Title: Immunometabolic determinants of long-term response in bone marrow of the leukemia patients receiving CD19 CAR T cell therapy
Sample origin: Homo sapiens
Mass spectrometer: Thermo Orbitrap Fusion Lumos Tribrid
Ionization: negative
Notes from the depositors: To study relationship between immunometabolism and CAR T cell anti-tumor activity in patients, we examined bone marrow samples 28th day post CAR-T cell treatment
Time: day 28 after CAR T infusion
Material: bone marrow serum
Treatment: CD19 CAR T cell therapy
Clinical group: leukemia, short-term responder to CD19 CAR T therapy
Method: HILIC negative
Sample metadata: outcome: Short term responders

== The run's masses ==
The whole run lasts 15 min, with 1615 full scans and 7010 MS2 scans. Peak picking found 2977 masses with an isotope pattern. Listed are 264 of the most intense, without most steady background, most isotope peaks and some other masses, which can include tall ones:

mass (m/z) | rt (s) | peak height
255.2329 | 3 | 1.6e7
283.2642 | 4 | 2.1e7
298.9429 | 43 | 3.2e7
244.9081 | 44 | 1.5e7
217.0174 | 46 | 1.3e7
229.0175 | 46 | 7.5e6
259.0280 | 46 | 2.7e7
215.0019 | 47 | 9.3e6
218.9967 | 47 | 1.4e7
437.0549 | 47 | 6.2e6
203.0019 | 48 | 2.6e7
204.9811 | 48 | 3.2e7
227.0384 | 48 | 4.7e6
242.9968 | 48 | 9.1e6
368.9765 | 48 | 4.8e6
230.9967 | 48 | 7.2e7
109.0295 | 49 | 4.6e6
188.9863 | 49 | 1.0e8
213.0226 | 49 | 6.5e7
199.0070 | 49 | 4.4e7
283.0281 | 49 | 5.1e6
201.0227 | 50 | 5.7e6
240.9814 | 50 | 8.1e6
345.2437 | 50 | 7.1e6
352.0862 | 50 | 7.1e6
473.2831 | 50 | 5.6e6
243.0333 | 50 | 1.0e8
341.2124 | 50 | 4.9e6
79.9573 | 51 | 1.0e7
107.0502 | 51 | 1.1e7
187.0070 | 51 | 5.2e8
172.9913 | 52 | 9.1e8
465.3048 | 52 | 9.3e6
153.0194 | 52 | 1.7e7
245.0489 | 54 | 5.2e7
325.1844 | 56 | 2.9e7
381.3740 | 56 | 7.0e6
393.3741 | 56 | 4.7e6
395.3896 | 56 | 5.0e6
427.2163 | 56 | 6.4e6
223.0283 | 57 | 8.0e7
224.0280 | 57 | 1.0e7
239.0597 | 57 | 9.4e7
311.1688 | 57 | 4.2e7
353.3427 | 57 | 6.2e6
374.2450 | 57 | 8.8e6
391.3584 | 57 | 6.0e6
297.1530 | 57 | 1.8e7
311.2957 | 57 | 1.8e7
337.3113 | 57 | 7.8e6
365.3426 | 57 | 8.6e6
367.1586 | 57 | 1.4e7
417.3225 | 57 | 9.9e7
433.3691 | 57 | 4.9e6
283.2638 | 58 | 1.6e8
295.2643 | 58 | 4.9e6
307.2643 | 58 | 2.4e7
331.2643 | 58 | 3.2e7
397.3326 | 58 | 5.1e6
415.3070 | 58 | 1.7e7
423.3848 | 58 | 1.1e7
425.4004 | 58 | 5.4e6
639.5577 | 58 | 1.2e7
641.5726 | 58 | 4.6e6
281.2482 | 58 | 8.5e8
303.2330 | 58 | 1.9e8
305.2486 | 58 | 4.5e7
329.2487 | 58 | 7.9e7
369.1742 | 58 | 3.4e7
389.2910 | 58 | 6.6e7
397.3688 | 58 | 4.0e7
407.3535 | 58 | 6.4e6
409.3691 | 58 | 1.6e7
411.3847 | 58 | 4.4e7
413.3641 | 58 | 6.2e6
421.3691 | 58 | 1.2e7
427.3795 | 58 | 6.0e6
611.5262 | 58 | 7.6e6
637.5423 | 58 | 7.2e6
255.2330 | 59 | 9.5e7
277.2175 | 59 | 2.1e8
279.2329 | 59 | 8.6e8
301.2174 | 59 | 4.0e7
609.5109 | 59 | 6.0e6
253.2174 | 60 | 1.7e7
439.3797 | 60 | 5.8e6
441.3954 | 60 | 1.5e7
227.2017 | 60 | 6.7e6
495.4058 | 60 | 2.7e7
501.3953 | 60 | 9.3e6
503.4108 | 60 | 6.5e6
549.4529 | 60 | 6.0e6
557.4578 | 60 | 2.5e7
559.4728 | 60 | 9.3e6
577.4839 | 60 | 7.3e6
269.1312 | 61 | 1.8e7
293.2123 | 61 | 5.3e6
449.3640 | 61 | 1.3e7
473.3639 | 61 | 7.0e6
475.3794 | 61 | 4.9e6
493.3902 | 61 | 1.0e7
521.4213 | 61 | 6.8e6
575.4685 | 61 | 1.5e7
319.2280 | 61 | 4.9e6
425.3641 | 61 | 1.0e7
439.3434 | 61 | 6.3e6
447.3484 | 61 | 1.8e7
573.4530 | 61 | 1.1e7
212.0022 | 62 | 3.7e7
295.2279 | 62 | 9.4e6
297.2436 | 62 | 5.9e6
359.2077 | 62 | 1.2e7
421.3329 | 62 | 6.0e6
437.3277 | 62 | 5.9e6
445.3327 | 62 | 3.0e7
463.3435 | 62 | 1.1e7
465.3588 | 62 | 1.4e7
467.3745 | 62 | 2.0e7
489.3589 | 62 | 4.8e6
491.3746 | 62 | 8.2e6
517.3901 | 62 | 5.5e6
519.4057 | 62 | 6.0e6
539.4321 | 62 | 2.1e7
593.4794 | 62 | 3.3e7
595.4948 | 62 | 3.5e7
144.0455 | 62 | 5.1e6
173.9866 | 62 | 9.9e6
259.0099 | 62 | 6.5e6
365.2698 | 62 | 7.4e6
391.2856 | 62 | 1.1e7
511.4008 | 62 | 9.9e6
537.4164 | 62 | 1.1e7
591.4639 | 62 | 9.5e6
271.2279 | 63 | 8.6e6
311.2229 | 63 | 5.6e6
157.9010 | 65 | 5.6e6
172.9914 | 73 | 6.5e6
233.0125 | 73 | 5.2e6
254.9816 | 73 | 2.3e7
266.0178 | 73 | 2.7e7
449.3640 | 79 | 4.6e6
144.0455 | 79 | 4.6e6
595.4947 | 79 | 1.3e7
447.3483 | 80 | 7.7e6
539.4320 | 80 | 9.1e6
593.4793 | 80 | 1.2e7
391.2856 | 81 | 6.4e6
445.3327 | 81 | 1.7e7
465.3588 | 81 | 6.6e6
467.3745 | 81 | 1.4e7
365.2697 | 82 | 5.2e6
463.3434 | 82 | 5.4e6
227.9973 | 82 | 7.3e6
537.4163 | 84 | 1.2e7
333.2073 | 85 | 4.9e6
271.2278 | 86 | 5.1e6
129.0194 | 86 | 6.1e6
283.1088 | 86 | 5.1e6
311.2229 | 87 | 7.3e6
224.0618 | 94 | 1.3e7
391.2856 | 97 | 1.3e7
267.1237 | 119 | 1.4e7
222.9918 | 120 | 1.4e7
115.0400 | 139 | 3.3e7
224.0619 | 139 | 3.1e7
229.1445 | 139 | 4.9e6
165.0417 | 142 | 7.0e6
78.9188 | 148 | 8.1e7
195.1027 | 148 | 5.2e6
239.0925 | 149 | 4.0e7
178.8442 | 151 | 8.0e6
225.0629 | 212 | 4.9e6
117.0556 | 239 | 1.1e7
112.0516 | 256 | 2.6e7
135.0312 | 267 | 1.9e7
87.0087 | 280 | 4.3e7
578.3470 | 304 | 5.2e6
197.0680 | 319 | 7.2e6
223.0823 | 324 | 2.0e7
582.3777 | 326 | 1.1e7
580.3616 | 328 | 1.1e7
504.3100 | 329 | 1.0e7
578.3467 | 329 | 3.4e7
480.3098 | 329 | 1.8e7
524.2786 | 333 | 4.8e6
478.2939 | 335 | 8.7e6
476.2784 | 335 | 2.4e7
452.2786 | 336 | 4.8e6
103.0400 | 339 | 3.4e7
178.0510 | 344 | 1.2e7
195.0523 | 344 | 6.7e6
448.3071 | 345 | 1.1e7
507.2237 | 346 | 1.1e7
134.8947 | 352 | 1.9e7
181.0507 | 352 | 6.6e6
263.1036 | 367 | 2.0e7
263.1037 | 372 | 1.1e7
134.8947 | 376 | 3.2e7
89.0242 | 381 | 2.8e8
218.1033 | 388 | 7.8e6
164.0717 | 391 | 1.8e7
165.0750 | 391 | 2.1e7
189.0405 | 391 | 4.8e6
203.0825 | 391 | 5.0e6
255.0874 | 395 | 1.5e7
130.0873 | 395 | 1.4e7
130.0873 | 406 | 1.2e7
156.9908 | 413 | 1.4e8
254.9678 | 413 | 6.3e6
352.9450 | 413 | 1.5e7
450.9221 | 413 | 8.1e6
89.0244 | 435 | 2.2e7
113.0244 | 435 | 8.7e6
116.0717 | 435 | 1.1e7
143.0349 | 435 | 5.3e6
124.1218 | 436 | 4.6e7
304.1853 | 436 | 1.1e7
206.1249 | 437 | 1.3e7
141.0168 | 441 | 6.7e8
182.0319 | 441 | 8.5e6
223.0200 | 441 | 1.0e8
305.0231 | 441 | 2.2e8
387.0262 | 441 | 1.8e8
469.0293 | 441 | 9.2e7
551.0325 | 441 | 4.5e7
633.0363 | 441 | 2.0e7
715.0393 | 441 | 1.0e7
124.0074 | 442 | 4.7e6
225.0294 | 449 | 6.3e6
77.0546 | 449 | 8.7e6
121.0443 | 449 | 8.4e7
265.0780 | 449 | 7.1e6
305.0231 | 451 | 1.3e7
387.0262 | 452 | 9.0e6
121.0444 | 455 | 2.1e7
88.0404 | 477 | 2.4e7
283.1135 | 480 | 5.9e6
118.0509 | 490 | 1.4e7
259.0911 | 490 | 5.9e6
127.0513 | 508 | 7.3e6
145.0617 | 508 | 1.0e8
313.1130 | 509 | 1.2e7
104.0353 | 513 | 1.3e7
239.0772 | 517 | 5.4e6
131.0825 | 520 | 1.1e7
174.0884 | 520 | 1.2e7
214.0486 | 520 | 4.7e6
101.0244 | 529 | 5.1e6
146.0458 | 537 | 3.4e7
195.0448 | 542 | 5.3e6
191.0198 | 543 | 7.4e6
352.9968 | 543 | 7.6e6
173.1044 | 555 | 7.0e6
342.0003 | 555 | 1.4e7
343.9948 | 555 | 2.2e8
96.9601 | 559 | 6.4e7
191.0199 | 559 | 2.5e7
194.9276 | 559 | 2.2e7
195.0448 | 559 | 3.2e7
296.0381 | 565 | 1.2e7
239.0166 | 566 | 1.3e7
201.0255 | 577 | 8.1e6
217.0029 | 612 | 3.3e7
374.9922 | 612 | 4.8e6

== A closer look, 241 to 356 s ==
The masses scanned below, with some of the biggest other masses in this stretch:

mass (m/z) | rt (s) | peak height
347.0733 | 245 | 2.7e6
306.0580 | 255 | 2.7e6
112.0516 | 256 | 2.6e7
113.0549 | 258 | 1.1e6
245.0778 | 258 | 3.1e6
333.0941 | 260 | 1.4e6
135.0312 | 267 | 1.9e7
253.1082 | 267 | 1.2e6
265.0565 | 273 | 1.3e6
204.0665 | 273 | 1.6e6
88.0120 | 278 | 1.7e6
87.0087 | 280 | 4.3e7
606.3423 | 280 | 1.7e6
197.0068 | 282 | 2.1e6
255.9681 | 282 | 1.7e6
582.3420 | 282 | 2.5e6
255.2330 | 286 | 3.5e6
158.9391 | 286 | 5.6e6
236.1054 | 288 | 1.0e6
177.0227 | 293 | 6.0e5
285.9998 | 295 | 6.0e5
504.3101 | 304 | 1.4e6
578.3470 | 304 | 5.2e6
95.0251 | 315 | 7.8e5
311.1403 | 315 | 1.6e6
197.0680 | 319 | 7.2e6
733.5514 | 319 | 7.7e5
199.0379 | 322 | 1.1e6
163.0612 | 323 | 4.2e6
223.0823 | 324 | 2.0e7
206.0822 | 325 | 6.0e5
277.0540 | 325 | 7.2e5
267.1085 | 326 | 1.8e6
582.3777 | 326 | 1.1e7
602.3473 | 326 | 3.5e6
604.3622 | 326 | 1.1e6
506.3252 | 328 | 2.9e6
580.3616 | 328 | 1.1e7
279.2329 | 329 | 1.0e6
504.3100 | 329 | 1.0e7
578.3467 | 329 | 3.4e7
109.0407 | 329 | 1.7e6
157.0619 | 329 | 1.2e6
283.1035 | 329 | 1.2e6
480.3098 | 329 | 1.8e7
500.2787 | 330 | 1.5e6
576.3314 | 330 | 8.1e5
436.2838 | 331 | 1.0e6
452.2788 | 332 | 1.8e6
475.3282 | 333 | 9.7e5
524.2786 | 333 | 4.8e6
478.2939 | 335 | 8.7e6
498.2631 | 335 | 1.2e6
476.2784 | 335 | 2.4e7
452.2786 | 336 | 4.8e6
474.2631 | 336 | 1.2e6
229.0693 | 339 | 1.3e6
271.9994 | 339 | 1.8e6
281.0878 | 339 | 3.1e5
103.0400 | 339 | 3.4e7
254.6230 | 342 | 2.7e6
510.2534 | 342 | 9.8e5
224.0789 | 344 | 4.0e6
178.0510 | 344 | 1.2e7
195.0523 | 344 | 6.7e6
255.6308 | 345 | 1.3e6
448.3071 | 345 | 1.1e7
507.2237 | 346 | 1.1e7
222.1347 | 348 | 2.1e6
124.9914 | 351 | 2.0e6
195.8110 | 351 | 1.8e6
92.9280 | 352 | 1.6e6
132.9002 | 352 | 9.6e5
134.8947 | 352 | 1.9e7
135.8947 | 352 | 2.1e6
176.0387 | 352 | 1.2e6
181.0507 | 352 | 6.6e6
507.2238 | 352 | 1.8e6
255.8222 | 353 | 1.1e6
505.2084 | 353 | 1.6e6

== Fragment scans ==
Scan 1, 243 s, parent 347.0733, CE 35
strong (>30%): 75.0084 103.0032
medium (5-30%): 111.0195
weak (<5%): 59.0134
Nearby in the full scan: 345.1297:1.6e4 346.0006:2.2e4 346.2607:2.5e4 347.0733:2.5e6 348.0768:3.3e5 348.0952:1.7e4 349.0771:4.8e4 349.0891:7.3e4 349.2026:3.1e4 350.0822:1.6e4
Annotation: Best ion formula, uncertain: C12H15N2O10-.
Annotated peaks:
- 75.0084 = C2H3O3-
- 103.0032 = C3H3O4-
- 111.0195 = C4H3N2O2-

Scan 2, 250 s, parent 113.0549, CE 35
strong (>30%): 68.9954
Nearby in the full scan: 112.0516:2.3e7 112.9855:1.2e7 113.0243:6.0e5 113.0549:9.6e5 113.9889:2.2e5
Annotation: Best ion formula, uncertain: C4H6N3O-. The selected precursor is its M+1 isotope peak. The spectrum may be mixed.

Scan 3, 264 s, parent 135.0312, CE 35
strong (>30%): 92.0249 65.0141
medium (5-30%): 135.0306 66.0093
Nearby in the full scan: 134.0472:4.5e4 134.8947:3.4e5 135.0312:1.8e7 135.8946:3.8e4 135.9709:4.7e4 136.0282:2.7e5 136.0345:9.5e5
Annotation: Ion formula C5H3N4O-; adduct and structure open. Likely class: Imidazopyrimidines.
Annotated peaks:
- 65.0141 = C3HN2- (loss of C2H2N2O)
- 92.0249 = C4H2N3- (loss of HNCO)
- 135.0306 = precursor

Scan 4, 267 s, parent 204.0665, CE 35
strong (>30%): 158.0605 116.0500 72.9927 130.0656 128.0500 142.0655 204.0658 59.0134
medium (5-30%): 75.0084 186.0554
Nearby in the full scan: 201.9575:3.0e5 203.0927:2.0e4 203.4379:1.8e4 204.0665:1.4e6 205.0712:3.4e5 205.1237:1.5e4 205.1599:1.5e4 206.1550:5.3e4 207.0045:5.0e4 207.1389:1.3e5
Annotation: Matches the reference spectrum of Indolelactic acid. Formula C11H11NO3, ion [M-H]-, structure O=C(O)C(O)Cc1c[nH]c2ccccc12. Belongs to Indoles and derivatives.
Annotated peaks:
- 72.9927 = C2HO3-
- 75.0084 = C2H3O3-
- 116.0500 = C8H6N- from *c1c[nH]c2ccccc12
- 128.0500 = C9H6N- from *Cc1c[nH]c2ccccc12
- 130.0656 = C9H8N- from *Cc1c[nH]c2ccccc12
- 142.0655 = C10H8N- (loss of CH2O3)
- 158.0605 = C10H8NO- (loss of CH2O2)
- 186.0554 = C11H8NO2- (loss of H2O)
- 204.0658 = precursor

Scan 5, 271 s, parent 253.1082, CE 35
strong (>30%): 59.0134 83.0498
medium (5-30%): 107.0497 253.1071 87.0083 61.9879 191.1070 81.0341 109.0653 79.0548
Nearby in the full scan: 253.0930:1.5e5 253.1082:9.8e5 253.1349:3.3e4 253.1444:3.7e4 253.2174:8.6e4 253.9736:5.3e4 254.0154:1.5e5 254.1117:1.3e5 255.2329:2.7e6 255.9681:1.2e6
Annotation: Ion formula C13H17O5-; adduct and structure open.
Annotated peaks:
- 59.0134 = C2H3O2-
- 79.0548 = C6H7-
- 81.0341 = C5H5O-
- 83.0498 = C5H7O-
- 87.0083 = C3H3O3-
- 107.0497 = C7H7O-
- 109.0653 = C7H9O-
- 191.1070 = C12H15O2- (loss of CH2O3)
- 253.1071 = precursor

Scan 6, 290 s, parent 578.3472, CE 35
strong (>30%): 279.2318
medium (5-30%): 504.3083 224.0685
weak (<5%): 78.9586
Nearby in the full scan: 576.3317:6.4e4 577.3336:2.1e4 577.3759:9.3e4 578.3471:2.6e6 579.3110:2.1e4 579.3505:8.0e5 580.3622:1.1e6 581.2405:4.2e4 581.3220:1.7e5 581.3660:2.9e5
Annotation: Probably LPC 18:2, C26H50NO7P, as [M+CH3COO]-.
Annotated peaks:
- 224.0685 = C7H15NO5P-
- 279.2318 = C18H31O2-
- 504.3083 = C25H47NO7P- (loss of C3H6O2)

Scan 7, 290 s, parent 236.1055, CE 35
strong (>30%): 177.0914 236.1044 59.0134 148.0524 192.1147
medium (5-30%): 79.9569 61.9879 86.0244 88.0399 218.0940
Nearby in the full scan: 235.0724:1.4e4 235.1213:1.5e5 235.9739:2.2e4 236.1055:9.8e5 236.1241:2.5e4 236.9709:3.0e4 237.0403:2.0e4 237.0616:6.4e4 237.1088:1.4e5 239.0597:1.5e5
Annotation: Precursor loses H2O to 218.0940, CO2 to 192.1147. Low-mass fragments fit 88.0399 C3H6NO2-, 86.0244 C3H4NO2-, 59.0134 C2H3O2-. Candidate ion formulas, none certain: C9H19NO4P-, score 0.25. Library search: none.

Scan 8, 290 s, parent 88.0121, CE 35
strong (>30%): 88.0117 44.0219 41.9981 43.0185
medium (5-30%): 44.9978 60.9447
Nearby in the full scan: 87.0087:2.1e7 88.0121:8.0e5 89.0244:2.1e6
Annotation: Ion formula C3H3O3-; adduct and structure open. The selected precursor is its M+1 isotope peak.

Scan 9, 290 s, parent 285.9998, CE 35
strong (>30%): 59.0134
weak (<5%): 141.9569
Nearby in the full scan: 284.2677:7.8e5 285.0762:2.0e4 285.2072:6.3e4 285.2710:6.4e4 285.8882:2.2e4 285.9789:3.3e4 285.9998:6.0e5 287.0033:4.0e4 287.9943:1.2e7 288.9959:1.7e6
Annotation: Low-mass fragments fit 59.0134 C2H3O2-. Candidate ion formulas, none certain: C5H10N3O7P2-, score 0.19; C6H10ClN3O6P-, score 0.11. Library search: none.

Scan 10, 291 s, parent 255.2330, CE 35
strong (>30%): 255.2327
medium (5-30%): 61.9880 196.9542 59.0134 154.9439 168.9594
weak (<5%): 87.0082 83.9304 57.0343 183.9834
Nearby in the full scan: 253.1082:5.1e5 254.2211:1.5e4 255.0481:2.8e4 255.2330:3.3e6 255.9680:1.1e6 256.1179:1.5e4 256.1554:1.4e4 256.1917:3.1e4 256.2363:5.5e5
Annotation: Best ion formula, uncertain: C16H31O2-. Possibly formed in the source.

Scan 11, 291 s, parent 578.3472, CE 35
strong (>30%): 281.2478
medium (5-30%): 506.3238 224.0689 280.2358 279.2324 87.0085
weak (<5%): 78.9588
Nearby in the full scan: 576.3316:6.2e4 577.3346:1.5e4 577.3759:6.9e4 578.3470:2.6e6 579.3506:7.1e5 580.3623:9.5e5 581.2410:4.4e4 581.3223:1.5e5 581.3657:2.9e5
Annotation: A weak lead: PC 20:1;O, C28H54NO9P, [M-H]-.
Annotated peaks:
- 78.9588 = O3P-
- 87.0085 = C3H3O3-
- 224.0689 = C7H15NO5P-
- 279.2324 = C18H31O2-
- 281.2478 = C18H33O2-
- 506.3238 = C25H49NO7P- (loss of C3H4O2)

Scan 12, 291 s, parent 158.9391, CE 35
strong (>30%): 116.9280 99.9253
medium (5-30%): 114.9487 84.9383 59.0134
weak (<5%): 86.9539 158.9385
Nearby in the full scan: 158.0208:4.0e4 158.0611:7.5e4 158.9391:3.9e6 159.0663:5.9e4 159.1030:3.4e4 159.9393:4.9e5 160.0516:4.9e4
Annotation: Likely inorganic or metal-containing ion.

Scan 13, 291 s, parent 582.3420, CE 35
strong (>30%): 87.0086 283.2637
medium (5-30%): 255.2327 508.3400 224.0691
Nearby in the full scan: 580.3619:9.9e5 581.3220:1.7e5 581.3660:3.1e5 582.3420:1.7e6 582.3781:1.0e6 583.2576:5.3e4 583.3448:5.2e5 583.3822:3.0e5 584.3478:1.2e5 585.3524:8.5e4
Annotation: Probably PC 18:0, C26H52NO8P, as [M+HCOO]-.
Annotated peaks:
- 87.0086 = C3H3O3-
- 224.0691 = C7H15NO5P-
- 255.2327 = C16H31O2-
- 283.2637 = C18H35O2-

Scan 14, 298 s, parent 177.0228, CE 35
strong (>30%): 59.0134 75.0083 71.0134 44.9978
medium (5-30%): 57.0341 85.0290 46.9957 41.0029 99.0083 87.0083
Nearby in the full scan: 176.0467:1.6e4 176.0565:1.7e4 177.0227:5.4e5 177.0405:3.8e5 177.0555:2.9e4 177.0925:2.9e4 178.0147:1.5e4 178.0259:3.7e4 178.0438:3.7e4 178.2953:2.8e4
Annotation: C6H9O4S-; most likely C6H10O4S as [M-H]-. No structure assigned. Likely class: Organooxygen compounds.
Annotated peaks:
- 41.0029 = C2HO-
- 44.9978 = CHO2-
- 46.9957 = CH3S-
- 57.0341 = C3H5O-
- 59.0134 = C2H3O2-
- 71.0134 = C3H3O2-
- 75.0083 = C2H3O3-
- 85.0290 = C4H5O2- (loss of C2H4O2S)
- 87.0083 = C3H3O3- (loss of C3H6OS)
- 99.0083 = C4H3O3- (loss of C2H6OS)
Chance of each structure for C6H10O4S [M-H]-:
- 2,3-dihydroxy-5-methylthio-4-pentenoic acid, CSC=CC(O)C(O)C(=O)O: 0.13
- CSCC1OC(=O)C(O)C1O (in silico): 0.10
- 3-hydroxy-5-methylsulfanyloxolane-2-carboxylic acid, CSC1CC(O)C(C(=O)O)O1: 0.04
- other: 0.73

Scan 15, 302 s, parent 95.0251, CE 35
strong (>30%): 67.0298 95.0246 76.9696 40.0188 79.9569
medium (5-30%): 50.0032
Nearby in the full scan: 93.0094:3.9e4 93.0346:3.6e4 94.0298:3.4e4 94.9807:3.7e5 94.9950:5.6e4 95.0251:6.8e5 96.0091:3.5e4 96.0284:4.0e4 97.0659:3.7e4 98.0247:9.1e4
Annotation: C4H3N2O-; most likely C4H4N2O as [M-H]-. No structure assigned.
Annotated peaks:
- 40.0188 = C2H2N- (loss of C2HNO)
- 50.0032 = C3N- (loss of CH3NO)
- 67.0298 = C3H3N2- (loss of CO)
- 95.0246 = precursor
Chance of each structure for C4H4N2O [M-H]-:
- 1H-imidazole-5-carbaldehyde, O=Cc1cnc[nH]1: 0.24
- 2-Hydroxypyrazine, O=c1cncc[nH]1: 0.03
- other: 0.73

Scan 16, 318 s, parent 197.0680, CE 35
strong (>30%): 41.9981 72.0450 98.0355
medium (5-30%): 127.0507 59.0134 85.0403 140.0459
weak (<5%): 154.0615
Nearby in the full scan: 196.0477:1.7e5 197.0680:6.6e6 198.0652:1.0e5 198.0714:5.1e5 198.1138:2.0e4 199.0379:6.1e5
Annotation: Putatively 5-Acetylamino-6-amino-3-methyluracil (C7H10N4O3, [M-H]-): CC(=O)Nc1c(N)[nH]c(=O)n(C)c1=O. Compound class: Organic nitrogen compounds / Organonitrogen compounds.
Annotated peaks:
- 41.9981 = CNO- cyanate
- 72.0450 = C3H6NO-
- 85.0403 = C3H5N2O-
- 98.0355 = C3H4N3O- (loss of C4H5NO2)
- 127.0507 = C5H7N2O2- (loss of C2H2N2O)
- 140.0459 = C5H6N3O2- from *c1c(N)[nH]c(=O)n(C)c1=O
- 154.0615 = C6H8N3O2- (loss of HNCO)

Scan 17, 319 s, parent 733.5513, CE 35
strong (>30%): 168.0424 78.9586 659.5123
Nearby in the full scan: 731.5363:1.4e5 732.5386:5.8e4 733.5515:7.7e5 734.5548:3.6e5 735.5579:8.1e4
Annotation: [M+CH3COO]- of SM 32:1;O2, C37H75N2O6P.
Annotated peaks:
- 78.9586 = O3P-
- 168.0424 = C4H11NO4P-

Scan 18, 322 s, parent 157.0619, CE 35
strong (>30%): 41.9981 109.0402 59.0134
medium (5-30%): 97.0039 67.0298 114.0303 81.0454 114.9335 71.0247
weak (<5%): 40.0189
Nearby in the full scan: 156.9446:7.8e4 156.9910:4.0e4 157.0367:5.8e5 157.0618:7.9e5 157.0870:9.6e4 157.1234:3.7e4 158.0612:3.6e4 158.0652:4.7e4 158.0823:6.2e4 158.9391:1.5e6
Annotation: C6H9N2O3-; most likely C6H10N2O3 as [M-H]-. No structure assigned. Likely class: Azoles.
Annotated peaks:
- 41.9981 = CNO-
- 59.0134 = C2H3O2- (loss of C4H6N2O)
- 67.0298 = C3H3N2- (loss of C3H6O3)
- 71.0247 = C2H3N2O- (loss of C4H6O2)
- 81.0454 = C4H5N2- (loss of C2H4O3)
- 97.0039 = C3HN2O2- (loss of C3H8O)
- 109.0402 = C5H5N2O- (loss of CH4O2)
Chance of each structure for C6H10N2O3 [M-H]-:
- 1-(1H-imidazol-4-yl)propane-1,2,3-triol, OCC(O)C(O)c1c[nH]cn1: 0.48
- 1-(1H-pyrazol-4-yl)propane-1,2,3-triol, OCC(O)C(O)c1cn[nH]c1: 0.04
- other: 0.48

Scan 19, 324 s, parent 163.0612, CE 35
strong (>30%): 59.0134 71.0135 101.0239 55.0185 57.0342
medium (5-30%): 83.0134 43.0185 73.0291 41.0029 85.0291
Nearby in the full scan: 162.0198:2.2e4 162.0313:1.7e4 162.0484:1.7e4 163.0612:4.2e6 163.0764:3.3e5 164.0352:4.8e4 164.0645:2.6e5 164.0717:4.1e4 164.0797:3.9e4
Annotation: Ion formula C6H11O5-; adduct and structure open. Likely class: Organooxygen compounds.
Annotated peaks:
- 41.0029 = C2HO-
- 43.0185 = C2H3O-
- 55.0185 = C3H3O-
- 57.0342 = C3H5O-
- 59.0134 = C2H3O2-
- 71.0135 = C3H3O2- (loss of C3H8O3)
- 73.0291 = C3H5O2- (loss of C3H6O3)
- 83.0134 = C4H3O2-
- 85.0291 = C4H5O2- (loss of C2H6O3)
- 101.0239 = C4H5O3- (loss of C2H6O2)

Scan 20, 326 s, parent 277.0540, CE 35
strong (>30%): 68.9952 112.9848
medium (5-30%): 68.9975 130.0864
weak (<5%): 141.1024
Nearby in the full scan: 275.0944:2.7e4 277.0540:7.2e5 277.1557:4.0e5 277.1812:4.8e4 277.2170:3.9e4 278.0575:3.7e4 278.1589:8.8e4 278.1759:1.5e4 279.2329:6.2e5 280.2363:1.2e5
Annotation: Appears at about the same time as scan 19, and the two masses fit one molecule, C6H12O5, as [M-H]- there and [M+CF3COO]- here. So this ion is probably C8H12F3O7-.
Annotated peaks:
- 68.9952 = CF3-
- 68.9975 = C3HO2-
- 112.9848 = C2F3O2-

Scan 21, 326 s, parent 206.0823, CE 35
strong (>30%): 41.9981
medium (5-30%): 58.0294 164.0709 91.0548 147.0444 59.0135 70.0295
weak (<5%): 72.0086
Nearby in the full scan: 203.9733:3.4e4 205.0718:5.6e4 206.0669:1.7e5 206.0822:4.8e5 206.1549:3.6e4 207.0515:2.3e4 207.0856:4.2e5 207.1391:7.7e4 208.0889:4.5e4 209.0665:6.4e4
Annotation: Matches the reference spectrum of N-acetylphenylalanine. Formula C11H13NO3, ion [M-H]-, structure CC(=O)NC(Cc1ccccc1)C(=O)O. (Organic acids and derivatives / Carboxylic acids and derivatives).
Annotated peaks:
- 41.9981 = CNO- cyanate
- 58.0294 = C2H4NO-
- 70.0295 = C3H4NO-
- 72.0086 = C2H2NO2-
- 91.0548 = C7H7- from *Cc1ccccc1
- 147.0444 = C9H7O2- from *C(Cc1ccccc1)C(=O)O

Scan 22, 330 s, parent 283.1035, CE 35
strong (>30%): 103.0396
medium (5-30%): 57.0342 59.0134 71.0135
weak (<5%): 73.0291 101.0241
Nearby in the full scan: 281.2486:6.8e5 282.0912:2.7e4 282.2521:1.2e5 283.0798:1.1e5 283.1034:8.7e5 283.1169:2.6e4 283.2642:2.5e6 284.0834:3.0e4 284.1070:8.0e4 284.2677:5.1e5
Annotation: Ion formula C10H19O9-; adduct and structure open.
Annotated peaks:
- 57.0342 = C3H5O-
- 59.0134 = C2H3O2-
- 71.0135 = C3H3O2-
- 103.0396 = C4H7O3-

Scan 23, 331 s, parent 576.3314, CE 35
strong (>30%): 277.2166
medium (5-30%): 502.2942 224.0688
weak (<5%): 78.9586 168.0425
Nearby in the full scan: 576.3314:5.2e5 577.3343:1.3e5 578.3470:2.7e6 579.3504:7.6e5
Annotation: C28H51NO9P-; most likely C26H48NO7P as [M+CH3COO]-. No structure assigned. Likely class: Glycerophospholipids.
Annotated peaks:
- 78.9586 = O3P-
- 224.0688 = C7H15NO5P-
- 277.2166 = C18H29O2-

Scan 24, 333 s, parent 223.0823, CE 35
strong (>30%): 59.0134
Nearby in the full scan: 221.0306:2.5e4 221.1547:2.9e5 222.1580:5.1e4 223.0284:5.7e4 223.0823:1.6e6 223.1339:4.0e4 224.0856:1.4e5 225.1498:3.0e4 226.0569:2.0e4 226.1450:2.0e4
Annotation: Comes out with scan 20, and together they fit one molecule, C6H12O5, as [M+CF3COO]- there and [M+CH3COO]- here. So this ion is probably C8H15O7-.
Annotated peaks:
- 59.0134 = C2H3O2-

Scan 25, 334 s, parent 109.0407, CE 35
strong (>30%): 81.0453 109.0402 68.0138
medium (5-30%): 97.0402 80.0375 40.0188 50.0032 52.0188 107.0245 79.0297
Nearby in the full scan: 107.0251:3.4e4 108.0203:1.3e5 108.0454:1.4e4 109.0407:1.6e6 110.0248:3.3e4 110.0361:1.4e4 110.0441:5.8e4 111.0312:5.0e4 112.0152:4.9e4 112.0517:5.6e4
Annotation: Ion formula C5H5N2O-; adduct and structure open. Likely class: Azoles.
Annotated peaks:
- 40.0188 = C2H2N- (loss of C3H3NO)
- 50.0032 = C3N- (loss of C2H5NO)
- 52.0188 = C3H2N- (loss of C2H3NO)
- 68.0138 = C3H2NO- (loss of C2H3N)
- 79.0297 = C4H3N2- (loss of CH2O)
- 80.0375 = C4H4N2-•
- 81.0453 = C4H5N2- (loss of CO)
- 109.0402 = precursor

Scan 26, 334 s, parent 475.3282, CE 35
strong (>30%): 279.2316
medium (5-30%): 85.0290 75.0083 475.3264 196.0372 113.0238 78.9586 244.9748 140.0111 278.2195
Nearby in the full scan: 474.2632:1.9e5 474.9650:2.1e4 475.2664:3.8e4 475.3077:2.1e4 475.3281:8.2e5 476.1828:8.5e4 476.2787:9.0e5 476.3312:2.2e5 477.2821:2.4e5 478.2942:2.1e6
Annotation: Candidate ion formulas, none certain: C25H47O8-, score 0.83. Under C25H47O8-: assigned product ions: 279.2316 C18H31O2-, 113.0238 C5H5O3-, 85.0290 C4H5O2-, 75.0083 C2H3O3-. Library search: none.

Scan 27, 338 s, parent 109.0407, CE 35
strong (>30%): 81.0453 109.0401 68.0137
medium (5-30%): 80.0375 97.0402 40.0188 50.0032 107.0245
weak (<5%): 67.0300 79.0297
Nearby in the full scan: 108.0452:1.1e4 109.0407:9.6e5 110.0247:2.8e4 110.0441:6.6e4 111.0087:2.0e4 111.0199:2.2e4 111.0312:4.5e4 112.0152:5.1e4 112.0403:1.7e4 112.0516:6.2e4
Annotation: Ion formula C5H5N2O-; adduct and structure open. Likely class: Azoles.
Annotated peaks:
- 40.0188 = C2H2N- (loss of C3H3NO)
- 50.0032 = C3N- (loss of C2H5NO)
- 67.0300 = C3H3N2- (loss of C2H2O)
- 68.0137 = C3H2NO- (loss of C2H3N)
- 79.0297 = C4H3N2- (loss of CH2O)
- 80.0375 = C4H4N2-•
- 81.0453 = C4H5N2- (loss of CO)
- 109.0401 = precursor

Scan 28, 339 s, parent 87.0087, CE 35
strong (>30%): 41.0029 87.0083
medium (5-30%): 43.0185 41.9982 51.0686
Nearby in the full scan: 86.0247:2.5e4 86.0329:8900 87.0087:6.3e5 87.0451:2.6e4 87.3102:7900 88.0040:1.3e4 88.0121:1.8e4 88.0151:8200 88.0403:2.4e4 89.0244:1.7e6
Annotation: Ion formula C3H3O3-; adduct and structure open.
Annotated peaks:
- 41.0029 = C2HO- (loss of CH2O2)
- 43.0185 = C2H3O- (loss of CO2)
- 87.0083 = precursor

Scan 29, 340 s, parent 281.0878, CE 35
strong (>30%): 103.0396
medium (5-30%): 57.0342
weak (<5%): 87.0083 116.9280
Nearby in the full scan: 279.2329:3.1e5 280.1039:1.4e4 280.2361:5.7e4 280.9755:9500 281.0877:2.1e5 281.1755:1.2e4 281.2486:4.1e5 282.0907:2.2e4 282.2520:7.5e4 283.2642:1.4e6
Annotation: Ion formula C10H17O9-; adduct and structure open.
Annotated peaks:
- 57.0342 = C3H5O-
- 103.0396 = C4H7O3-

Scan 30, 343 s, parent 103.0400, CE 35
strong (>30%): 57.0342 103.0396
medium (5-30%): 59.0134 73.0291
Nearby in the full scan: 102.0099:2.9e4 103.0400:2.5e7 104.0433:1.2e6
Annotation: Ion formula C4H7O3-; adduct and structure open.
Annotated peaks:
- 57.0342 = C3H5O- (loss of CH2O2)
- 59.0134 = C2H3O2- (loss of C2H4O)
- 73.0291 = C3H5O2- (loss of CH2O)
- 103.0396 = precursor

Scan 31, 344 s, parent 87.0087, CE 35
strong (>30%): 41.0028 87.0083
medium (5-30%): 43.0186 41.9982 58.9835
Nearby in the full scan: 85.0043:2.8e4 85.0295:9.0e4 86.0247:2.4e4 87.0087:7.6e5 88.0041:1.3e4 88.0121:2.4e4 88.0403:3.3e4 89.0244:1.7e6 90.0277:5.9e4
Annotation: Ion formula C3H3O3-; adduct and structure open.
Annotated peaks:
- 41.0028 = C2HO- (loss of CH2O2)
- 43.0186 = C2H3O- (loss of CO2)
- 87.0083 = precursor

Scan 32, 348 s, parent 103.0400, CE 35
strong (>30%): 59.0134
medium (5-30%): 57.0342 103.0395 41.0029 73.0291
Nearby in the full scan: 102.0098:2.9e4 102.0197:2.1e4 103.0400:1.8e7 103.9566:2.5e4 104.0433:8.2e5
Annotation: Ion formula C4H7O3-; adduct and structure open.
Annotated peaks:
- 41.0029 = C2HO- (loss of C2H6O2)
- 57.0342 = C3H5O- (loss of CH2O2)
- 59.0134 = C2H3O2- (loss of C2H4O)
- 73.0291 = C3H5O2- (loss of CH2O)
- 103.0395 = precursor

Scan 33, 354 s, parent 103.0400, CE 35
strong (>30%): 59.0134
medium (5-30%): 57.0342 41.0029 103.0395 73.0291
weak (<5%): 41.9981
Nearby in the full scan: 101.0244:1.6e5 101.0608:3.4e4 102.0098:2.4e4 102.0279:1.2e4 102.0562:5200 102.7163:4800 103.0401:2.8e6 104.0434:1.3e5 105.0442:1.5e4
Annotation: Ion formula C4H7O3-; adduct and structure open.
Annotated peaks:
- 41.0029 = C2HO- (loss of C2H6O2)
- 57.0342 = C3H5O- (loss of CH2O2)
- 59.0134 = C2H3O2- (loss of C2H4O)
- 73.0291 = C3H5O2- (loss of CH2O)
- 103.0395 = precursor

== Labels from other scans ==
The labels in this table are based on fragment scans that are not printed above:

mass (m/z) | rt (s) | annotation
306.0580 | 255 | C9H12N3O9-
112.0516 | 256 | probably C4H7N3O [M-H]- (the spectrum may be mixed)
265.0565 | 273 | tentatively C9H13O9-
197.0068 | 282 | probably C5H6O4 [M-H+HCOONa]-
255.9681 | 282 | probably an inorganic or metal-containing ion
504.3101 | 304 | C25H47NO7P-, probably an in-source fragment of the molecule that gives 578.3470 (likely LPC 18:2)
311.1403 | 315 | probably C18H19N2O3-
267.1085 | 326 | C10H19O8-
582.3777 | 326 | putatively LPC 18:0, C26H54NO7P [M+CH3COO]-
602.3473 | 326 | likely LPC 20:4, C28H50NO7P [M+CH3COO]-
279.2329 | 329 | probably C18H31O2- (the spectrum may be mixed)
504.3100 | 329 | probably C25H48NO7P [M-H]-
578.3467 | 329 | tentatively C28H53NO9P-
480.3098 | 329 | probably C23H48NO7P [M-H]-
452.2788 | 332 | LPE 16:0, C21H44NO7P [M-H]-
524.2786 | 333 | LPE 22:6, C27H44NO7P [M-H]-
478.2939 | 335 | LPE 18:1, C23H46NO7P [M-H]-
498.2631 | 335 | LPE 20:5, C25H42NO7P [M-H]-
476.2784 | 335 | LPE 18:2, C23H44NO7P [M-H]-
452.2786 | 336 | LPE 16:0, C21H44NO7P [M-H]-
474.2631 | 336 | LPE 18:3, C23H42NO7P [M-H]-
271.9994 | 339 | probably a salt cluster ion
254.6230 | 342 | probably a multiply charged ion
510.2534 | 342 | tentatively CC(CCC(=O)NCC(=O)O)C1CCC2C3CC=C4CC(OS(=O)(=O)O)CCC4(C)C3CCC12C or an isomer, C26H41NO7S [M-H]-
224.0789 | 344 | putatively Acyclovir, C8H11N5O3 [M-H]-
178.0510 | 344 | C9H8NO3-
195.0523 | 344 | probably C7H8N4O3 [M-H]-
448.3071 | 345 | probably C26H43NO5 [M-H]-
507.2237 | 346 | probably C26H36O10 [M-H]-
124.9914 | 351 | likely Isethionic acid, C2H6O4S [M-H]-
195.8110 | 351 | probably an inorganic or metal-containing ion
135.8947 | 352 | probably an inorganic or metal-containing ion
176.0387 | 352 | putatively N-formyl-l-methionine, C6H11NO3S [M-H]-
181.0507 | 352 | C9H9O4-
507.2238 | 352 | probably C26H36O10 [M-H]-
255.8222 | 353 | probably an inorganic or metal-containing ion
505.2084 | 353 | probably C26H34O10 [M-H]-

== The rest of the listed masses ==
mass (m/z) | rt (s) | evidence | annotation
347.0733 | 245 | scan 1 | tentatively C12H15N2O10-
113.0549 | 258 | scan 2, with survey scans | probably an isotope peak of 112.0516
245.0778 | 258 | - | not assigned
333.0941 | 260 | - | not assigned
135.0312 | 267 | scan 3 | C5H3N4O-
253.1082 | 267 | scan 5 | C13H17O5-
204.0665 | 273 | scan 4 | putatively Indolelactic acid, C11H11NO3 [M-H]-
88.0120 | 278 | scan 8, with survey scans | probably an isotope peak of 87.0087
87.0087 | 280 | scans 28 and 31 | C3H3O3-
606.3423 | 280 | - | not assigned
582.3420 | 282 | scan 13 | likely PC 18:0, C26H52NO8P [M+HCOO]-
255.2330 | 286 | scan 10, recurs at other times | tentatively C16H31O2- (perhaps background, or a peak's tail)
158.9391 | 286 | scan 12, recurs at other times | probably an inorganic or metal-containing ion (perhaps background, or a peak's tail)
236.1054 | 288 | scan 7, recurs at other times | not assigned (perhaps background, or a peak's tail)
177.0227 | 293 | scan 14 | probably C6H10O4S [M-H]-
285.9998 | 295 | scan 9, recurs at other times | not assigned (perhaps background, or a peak's tail)
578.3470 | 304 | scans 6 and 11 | likely LPC 18:2, C26H50NO7P [M+CH3COO]-
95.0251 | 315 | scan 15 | probably C4H4N2O [M-H]-
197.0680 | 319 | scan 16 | putatively 5-Acetylamino-6-amino-3-methyluracil, C7H10N4O3 [M-H]-
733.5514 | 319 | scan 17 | SM 32:1;O2, C37H75N2O6P [M+CH3COO]-
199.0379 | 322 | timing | probably [M+Cl]- of the molecule that gives 223.0823 (C6H12O5)
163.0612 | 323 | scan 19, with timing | probably [M-H]- of the molecule that gives 223.0823 (C6H12O5)
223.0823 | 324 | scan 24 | probably C6H12O5 [M+CH3COO]-
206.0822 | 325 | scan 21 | putatively N-acetylphenylalanine, C11H13NO3 [M-H]-
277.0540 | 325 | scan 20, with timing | probably [M+CF3COO]- of the molecule that gives 223.0823 (C6H12O5)
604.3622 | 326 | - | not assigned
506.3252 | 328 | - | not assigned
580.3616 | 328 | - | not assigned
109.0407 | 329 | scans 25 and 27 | C5H5N2O-
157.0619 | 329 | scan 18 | probably C6H10N2O3 [M-H]-
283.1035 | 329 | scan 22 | C10H19O9-
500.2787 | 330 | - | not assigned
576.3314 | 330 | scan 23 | probably C26H48NO7P [M+CH3COO]-
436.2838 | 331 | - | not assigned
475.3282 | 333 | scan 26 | not assigned
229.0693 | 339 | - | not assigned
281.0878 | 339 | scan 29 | C10H17O9-
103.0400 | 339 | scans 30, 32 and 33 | C4H7O3-
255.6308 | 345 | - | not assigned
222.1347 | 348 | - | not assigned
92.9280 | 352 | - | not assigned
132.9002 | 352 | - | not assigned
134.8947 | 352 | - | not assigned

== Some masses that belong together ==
- At 304 s, 2 masses probably come from one molecule, likely LPC 18:2 (C26H50NO7P): 578.3470 [M+CH3COO]- and 504.3101 fragment.
- At 324 s, 4 masses probably come from one molecule, C6H12O5: 223.0823 [M+CH3COO]-, 163.0612 [M-H]-, 199.0379 [M+Cl]- and 277.0540 [M+CF3COO]-.